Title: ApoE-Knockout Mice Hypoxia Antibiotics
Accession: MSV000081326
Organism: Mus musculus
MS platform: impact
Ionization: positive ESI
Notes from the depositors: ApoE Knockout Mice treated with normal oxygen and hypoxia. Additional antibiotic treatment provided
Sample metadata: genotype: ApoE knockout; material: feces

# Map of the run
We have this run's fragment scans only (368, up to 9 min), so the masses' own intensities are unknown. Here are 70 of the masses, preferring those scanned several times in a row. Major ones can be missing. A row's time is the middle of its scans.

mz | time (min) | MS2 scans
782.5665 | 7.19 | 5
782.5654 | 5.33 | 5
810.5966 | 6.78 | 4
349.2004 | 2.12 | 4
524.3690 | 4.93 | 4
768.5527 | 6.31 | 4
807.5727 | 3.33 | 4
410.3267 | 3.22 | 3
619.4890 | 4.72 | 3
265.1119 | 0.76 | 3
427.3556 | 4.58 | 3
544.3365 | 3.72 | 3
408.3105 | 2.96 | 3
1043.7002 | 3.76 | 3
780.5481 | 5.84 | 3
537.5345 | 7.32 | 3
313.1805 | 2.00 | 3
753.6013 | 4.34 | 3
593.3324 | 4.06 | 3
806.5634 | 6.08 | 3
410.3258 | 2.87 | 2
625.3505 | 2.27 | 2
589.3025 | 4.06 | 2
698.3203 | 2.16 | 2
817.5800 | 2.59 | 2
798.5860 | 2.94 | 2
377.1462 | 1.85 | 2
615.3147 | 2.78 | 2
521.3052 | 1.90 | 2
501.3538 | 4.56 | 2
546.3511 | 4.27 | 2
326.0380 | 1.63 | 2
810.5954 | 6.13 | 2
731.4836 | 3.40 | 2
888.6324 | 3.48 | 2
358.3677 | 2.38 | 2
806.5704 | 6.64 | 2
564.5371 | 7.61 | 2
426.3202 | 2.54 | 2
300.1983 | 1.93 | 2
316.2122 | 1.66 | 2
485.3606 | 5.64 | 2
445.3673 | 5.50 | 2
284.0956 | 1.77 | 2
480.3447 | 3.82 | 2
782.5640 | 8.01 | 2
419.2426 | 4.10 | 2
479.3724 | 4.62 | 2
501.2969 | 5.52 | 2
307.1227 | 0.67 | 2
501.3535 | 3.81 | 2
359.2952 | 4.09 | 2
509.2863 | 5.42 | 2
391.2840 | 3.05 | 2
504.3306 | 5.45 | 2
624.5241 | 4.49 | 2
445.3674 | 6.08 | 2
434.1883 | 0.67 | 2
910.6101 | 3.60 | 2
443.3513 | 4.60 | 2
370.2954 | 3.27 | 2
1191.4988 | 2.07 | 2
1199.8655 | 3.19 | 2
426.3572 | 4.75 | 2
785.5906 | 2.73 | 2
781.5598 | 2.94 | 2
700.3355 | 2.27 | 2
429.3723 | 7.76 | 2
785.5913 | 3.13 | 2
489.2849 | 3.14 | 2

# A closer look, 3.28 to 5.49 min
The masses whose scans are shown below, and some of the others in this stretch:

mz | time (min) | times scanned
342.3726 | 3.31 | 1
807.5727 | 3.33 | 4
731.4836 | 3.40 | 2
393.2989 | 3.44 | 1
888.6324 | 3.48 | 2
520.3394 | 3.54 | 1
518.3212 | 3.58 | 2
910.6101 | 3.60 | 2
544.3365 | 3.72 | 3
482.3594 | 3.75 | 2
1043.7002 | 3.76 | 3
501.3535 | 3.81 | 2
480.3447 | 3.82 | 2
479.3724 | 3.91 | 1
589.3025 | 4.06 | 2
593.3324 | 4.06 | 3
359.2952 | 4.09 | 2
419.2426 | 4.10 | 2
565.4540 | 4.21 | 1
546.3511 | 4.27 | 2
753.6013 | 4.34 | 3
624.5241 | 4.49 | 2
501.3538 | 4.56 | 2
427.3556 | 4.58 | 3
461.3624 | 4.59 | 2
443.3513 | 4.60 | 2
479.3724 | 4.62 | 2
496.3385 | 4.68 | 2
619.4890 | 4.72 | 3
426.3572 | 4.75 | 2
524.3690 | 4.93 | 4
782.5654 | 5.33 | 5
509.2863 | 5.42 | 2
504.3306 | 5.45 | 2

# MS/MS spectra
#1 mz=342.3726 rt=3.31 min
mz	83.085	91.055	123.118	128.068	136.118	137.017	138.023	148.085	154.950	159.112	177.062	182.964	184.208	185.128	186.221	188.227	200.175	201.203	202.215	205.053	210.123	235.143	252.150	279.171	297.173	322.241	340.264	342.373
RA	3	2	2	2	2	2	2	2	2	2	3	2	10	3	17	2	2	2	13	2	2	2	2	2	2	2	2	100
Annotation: Best ion formula, uncertain: C22H48NO+. Estimated probability 0.55.
Annotated peaks: 83.085: C6H11+; 123.118: C9H15+; 184.208: C12H26N+ (C10H22O lost); 186.221: C12H28N+ (C10H20O lost); 202.215: C12H28NO+ (C10H20 lost); 342.373: C22H48NO+ precursor

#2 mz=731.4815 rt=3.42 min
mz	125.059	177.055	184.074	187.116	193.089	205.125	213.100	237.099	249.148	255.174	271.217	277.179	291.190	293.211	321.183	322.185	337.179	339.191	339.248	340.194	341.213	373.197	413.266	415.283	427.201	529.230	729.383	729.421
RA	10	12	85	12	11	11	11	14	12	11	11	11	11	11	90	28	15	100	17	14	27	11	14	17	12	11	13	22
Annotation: Candidate ion formulas, none certain: C39H72O10P+ 0.12.

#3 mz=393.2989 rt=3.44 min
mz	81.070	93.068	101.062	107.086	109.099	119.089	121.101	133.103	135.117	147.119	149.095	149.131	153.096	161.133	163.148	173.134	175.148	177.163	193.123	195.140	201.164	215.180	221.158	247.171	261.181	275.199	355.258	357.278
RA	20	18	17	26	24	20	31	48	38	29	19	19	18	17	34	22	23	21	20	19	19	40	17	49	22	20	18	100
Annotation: [M+H]+ of C24H40O4; probably ChenoDeoxyCholic acid, CC(CCC(=O)O)C1CCC2C3C(O)CC4CC(O)CCC4(C)C3CCC12C or a near isomer. Estimated probability 0.89. Likely class: Steroids and steroid derivatives.
Annotated peaks: 81.070: C6H9+; 107.086: C8H11+; 121.101: C9H13+; 133.103: C10H13+; 135.117: C10H15+; 149.095: C10H13O+; 161.133: C12H17+; 163.148: C12H19+; 173.134: C13H17+; 175.148: C13H19+; 177.163: C13H21+; 193.123: C12H17O2+; 195.140: C12H19O2+ (C12H22O2 lost); 201.164: C15H21+ (C9H20O4 lost); 215.180: C16H23+ (C8H18O4 lost); 247.171: C16H23O2+ (C8H18O2 lost); 275.199: C18H27O2+ (C6H14O2 lost); 357.278: C24H37O2+ (2 H2O lost)

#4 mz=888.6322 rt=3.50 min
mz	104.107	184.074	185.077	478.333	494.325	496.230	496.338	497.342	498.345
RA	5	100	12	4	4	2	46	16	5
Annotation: C48H91NO11P+; most likely C48H90NO11P as [M+H]+. No structure assigned. Estimated probability 0.73.
Candidates for C48H90NO11P [M+H]+, with the chance of each: CCCCCCCCCCCCCCCCCCCC(=O)OCC(COP(=O)([O-])OCC[N+](C)(C)C)OC(=O)CCCCCCC1C(O)CC(=O)C1C=CC(O)CCCCC (0.04); CCCCCCCCCCCCCCCCCCCC(=O)OC(COC(=O)CCCCCCC1C(O)CC(=O)C1C=CC(O)CCCCC)COP(=O)([O-])OCC[N+](C)(C)C (0.04); CCCCCCCCCCCCCCCC(=O)OCC(COP(=O)([O-])OCC[N+](C)(C)C)OC(=O)CCCCCCCCCCC1C(=O)CC(O)C1C=CC(O)CCCCC (in silico) (0.03); none of these (0.89)
Annotated peaks: 104.107: C5H14NO+; 184.074: C5H15NO4P+; 496.338: C24H51NO7P+

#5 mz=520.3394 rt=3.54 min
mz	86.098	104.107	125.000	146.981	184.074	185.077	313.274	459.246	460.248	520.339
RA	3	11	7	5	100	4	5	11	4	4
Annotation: C26H51NO7P+; most likely C26H50NO7P as [M+H]+. No structure assigned. Estimated probability 0.95. Likely class: Glycerophospholipids.
Annotated peaks: 104.107: C5H14NO+; 125.000: C2H6O4P+; 313.274: C19H37O3+; 520.339: C26H51NO7P+ precursor

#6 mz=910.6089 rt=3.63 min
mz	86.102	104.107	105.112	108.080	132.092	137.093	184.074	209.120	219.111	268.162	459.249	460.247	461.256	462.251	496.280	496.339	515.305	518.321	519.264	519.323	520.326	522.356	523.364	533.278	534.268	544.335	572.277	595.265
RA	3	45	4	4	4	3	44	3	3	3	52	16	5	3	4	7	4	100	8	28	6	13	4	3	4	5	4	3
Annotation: Best ion formula, uncertain: C48H90NNaO11P+. Another ion of the same compound would help confirm this. Estimated probability 0.61.
Annotated peaks: 104.107: C5H14NO+; 544.335: C26H52NNaO7P+

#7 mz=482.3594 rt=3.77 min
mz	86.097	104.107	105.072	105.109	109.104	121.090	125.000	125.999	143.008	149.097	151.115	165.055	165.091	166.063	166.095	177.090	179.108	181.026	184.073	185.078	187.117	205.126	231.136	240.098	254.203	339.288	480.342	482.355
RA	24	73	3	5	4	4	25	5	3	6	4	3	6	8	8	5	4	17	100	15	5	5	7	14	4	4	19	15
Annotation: Probably LPC O-16:0, C24H52NO6P, as [M+H]+. Estimated probability 0.72.
Annotated peaks: 86.097: C5H12N+; 104.107: C5H14NO+; 125.000: C2H6O4P+; 149.097: C10H13O+; 165.091: C10H13O2+; 166.063: C5H13NO3P+; 181.026: C5H10O5P+; 184.073: C5H15NO4P+; 231.136: C15H19O2+; 240.098: C8H19NO5P+

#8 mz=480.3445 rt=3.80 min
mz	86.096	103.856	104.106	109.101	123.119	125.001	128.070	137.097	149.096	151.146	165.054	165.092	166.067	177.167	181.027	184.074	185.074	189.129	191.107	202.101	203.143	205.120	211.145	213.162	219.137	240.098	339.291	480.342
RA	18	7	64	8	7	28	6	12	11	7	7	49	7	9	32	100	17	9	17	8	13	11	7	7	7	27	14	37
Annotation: A weak lead: LPC O-16:1, C24H50NO6P, [M+H]+. Estimated probability 0.59.
Annotated peaks: 86.096: C5H12N+; 104.106: C5H14NO+; 109.101: C8H13+; 123.119: C9H15+; 125.001: C2H6O4P+; 128.070: C6H10NO2+; 137.097: C9H13O+; 149.096: C10H13O+; 165.054: C9H9O3+; 165.092: C10H13O2+; 181.027: C5H10O5P+; 189.129: C13H17O+; 191.107: C12H15O2+; 203.143: C14H19O+; 211.145: C9H24O3P+; 219.137: C14H19O2+; 240.098: C8H19NO5P+; 339.291: C21H39O3+; 480.342: C24H51NO6P+ precursor

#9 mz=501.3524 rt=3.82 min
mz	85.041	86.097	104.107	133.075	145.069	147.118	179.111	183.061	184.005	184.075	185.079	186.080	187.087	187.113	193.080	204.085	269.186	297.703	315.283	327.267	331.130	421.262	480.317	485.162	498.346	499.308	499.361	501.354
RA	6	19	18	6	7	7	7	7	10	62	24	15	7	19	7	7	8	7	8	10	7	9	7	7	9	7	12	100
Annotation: Fragments with one fitting formula: 104.107 C5H14NO+, 86.097 C5H12N+, 85.041 C3H5N2O+.

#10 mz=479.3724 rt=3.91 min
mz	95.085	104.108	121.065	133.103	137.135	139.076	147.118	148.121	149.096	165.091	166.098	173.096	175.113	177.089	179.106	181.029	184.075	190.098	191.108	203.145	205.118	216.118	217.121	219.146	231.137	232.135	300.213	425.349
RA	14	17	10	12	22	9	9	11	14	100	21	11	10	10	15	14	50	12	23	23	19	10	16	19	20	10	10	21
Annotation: Fragments with one fitting formula: 147.118 C11H15+, 104.108 C5H14NO+.

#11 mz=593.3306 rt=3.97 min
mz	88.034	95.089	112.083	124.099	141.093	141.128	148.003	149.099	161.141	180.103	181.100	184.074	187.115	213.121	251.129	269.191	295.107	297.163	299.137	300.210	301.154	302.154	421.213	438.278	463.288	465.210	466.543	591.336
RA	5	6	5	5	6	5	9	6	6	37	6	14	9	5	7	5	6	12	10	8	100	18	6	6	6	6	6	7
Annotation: Best ion formula, uncertain: C33H45N4O6+. Estimated probability 0.66. Likely class: Tetrapyrroles and derivatives.
Candidates for C33H44N4O6 [M+H]+, with the chance of each: Urobilinogen, CCC1=C(C)C(Cc2[nH]c(Cc3[nH]c(CC4NC(=O)C(C)=C4CC)c(C)c3CCC(=O)O)c(CCC(=O)O)c2C)NC1=O (0.27); none of these (0.73)
Annotated peaks: 141.128: C9H17O+; 161.141: C6H17N4O+; 180.103: C10H14NO2+; 181.100: C14H13+; 213.121: C5H17N4O5+; 269.191: C19H25O+; 299.137: C12H19N4O5+; 300.210: C18H26N3O+; 301.154: C17H21N2O3+; 302.154: C21H20NO+; 465.210: C25H29N4O5+ (C8H16O lost)

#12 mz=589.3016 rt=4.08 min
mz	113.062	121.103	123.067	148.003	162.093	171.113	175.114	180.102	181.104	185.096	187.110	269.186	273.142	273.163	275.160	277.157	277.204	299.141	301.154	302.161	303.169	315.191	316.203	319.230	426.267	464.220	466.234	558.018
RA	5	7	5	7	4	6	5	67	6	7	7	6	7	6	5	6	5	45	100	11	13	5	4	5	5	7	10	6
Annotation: C33H41N4O6+; most likely C33H40N4O6 as [M+H]+. No structure assigned. Estimated probability 0.90. Likely class: Tetrapyrroles and derivatives.
Annotated peaks: 162.093: C10H12NO+; 171.113: C8H15N2O2+; 180.102: C10H14NO2+; 185.096: C13H13O+; 187.110: C8H15N2O3+; 269.186: C14H25N2O3+; 273.142: C19H17N2+; 275.160: C12H23N2O5+; 302.161: C14H24NO6+; 315.191: C15H27N2O5+; 316.203: C18H26N3O2+; 466.234: C26H32N3O5+ (C7H9NO lost)

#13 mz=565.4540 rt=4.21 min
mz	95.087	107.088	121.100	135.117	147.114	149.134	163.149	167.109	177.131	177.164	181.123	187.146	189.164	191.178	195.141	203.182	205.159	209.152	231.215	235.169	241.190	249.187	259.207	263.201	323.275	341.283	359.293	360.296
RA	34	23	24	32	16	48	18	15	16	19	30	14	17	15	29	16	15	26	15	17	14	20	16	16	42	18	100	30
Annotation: Fragments with one fitting formula: 163.149 C12H19+, 135.117 C10H15+.

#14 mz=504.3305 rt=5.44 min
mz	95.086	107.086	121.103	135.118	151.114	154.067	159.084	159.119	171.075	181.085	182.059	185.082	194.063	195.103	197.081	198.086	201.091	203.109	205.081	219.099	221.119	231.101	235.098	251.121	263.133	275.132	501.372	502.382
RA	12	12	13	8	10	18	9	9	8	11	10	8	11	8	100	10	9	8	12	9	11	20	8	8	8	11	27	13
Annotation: Best ion formula, uncertain: C29H46NO6+. Estimated probability 0.54.
Annotated peaks: 95.086: C7H11+; 107.086: C8H11+; 135.118: C10H15+; 154.067: C11H8N+; 181.085: C10H13O3+; 182.059: C12H8NO+; 185.082: C9H13O4+; 195.103: C11H15O3+; 197.081: C10H13O4+; 201.091: C13H13O2+; 221.119: C13H17O3+; 231.101: C14H15O3+; 235.098: C13H15O4+

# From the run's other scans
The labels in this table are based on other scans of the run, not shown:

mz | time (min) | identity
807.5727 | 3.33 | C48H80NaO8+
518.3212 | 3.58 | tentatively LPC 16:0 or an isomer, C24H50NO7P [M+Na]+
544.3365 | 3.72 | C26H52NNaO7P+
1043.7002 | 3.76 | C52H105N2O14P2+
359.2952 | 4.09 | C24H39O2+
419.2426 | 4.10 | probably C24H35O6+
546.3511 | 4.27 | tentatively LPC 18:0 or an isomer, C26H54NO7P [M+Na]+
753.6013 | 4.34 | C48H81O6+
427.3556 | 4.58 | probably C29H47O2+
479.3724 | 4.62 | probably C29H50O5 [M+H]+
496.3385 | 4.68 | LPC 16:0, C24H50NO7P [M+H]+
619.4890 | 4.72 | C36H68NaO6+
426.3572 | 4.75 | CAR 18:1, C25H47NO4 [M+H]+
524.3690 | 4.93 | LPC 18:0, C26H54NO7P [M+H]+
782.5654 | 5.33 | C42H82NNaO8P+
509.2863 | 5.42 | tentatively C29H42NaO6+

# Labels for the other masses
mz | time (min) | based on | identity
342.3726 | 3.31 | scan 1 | tentatively C22H48NO+
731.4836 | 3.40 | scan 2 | unknown
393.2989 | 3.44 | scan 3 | likely ChenoDeoxyCholic acid or an isomer, C24H40O4 [M+H]+
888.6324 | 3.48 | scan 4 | probably C48H90NO11P [M+H]+
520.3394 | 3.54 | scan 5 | probably C26H50NO7P [M+H]+
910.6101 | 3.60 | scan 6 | tentatively C48H90NNaO11P+
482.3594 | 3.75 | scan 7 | likely LPC O-16:0, C24H52NO6P [M+H]+
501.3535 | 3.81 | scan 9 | unknown
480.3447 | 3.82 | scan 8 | tentatively LPC O-16:1, C24H50NO6P [M+H]+
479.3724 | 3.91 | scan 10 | unknown
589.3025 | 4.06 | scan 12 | probably C33H40N4O6 [M+H]+
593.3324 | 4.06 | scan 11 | tentatively C33H45N4O6+
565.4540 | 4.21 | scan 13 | unknown
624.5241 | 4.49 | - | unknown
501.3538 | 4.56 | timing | probably [M+Na]+ of the molecule that gives 479.3724 (C29H50O5)
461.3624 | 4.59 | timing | probably [M+H-H2O]+ of the molecule that gives 479.3724 (C29H50O5)
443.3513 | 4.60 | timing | probably [M+H-2H2O]+ of the molecule that gives 479.3724 (C29H50O5)
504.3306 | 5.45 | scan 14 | tentatively C29H46NO6+

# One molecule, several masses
- At 4.62 min, 4 masses probably come from one molecule, C29H50O5: 479.3724 [M+H]+, 501.3538 [M+Na]+, 461.3624 [M+H-H2O]+ and 443.3513 [M+H-2H2O]+.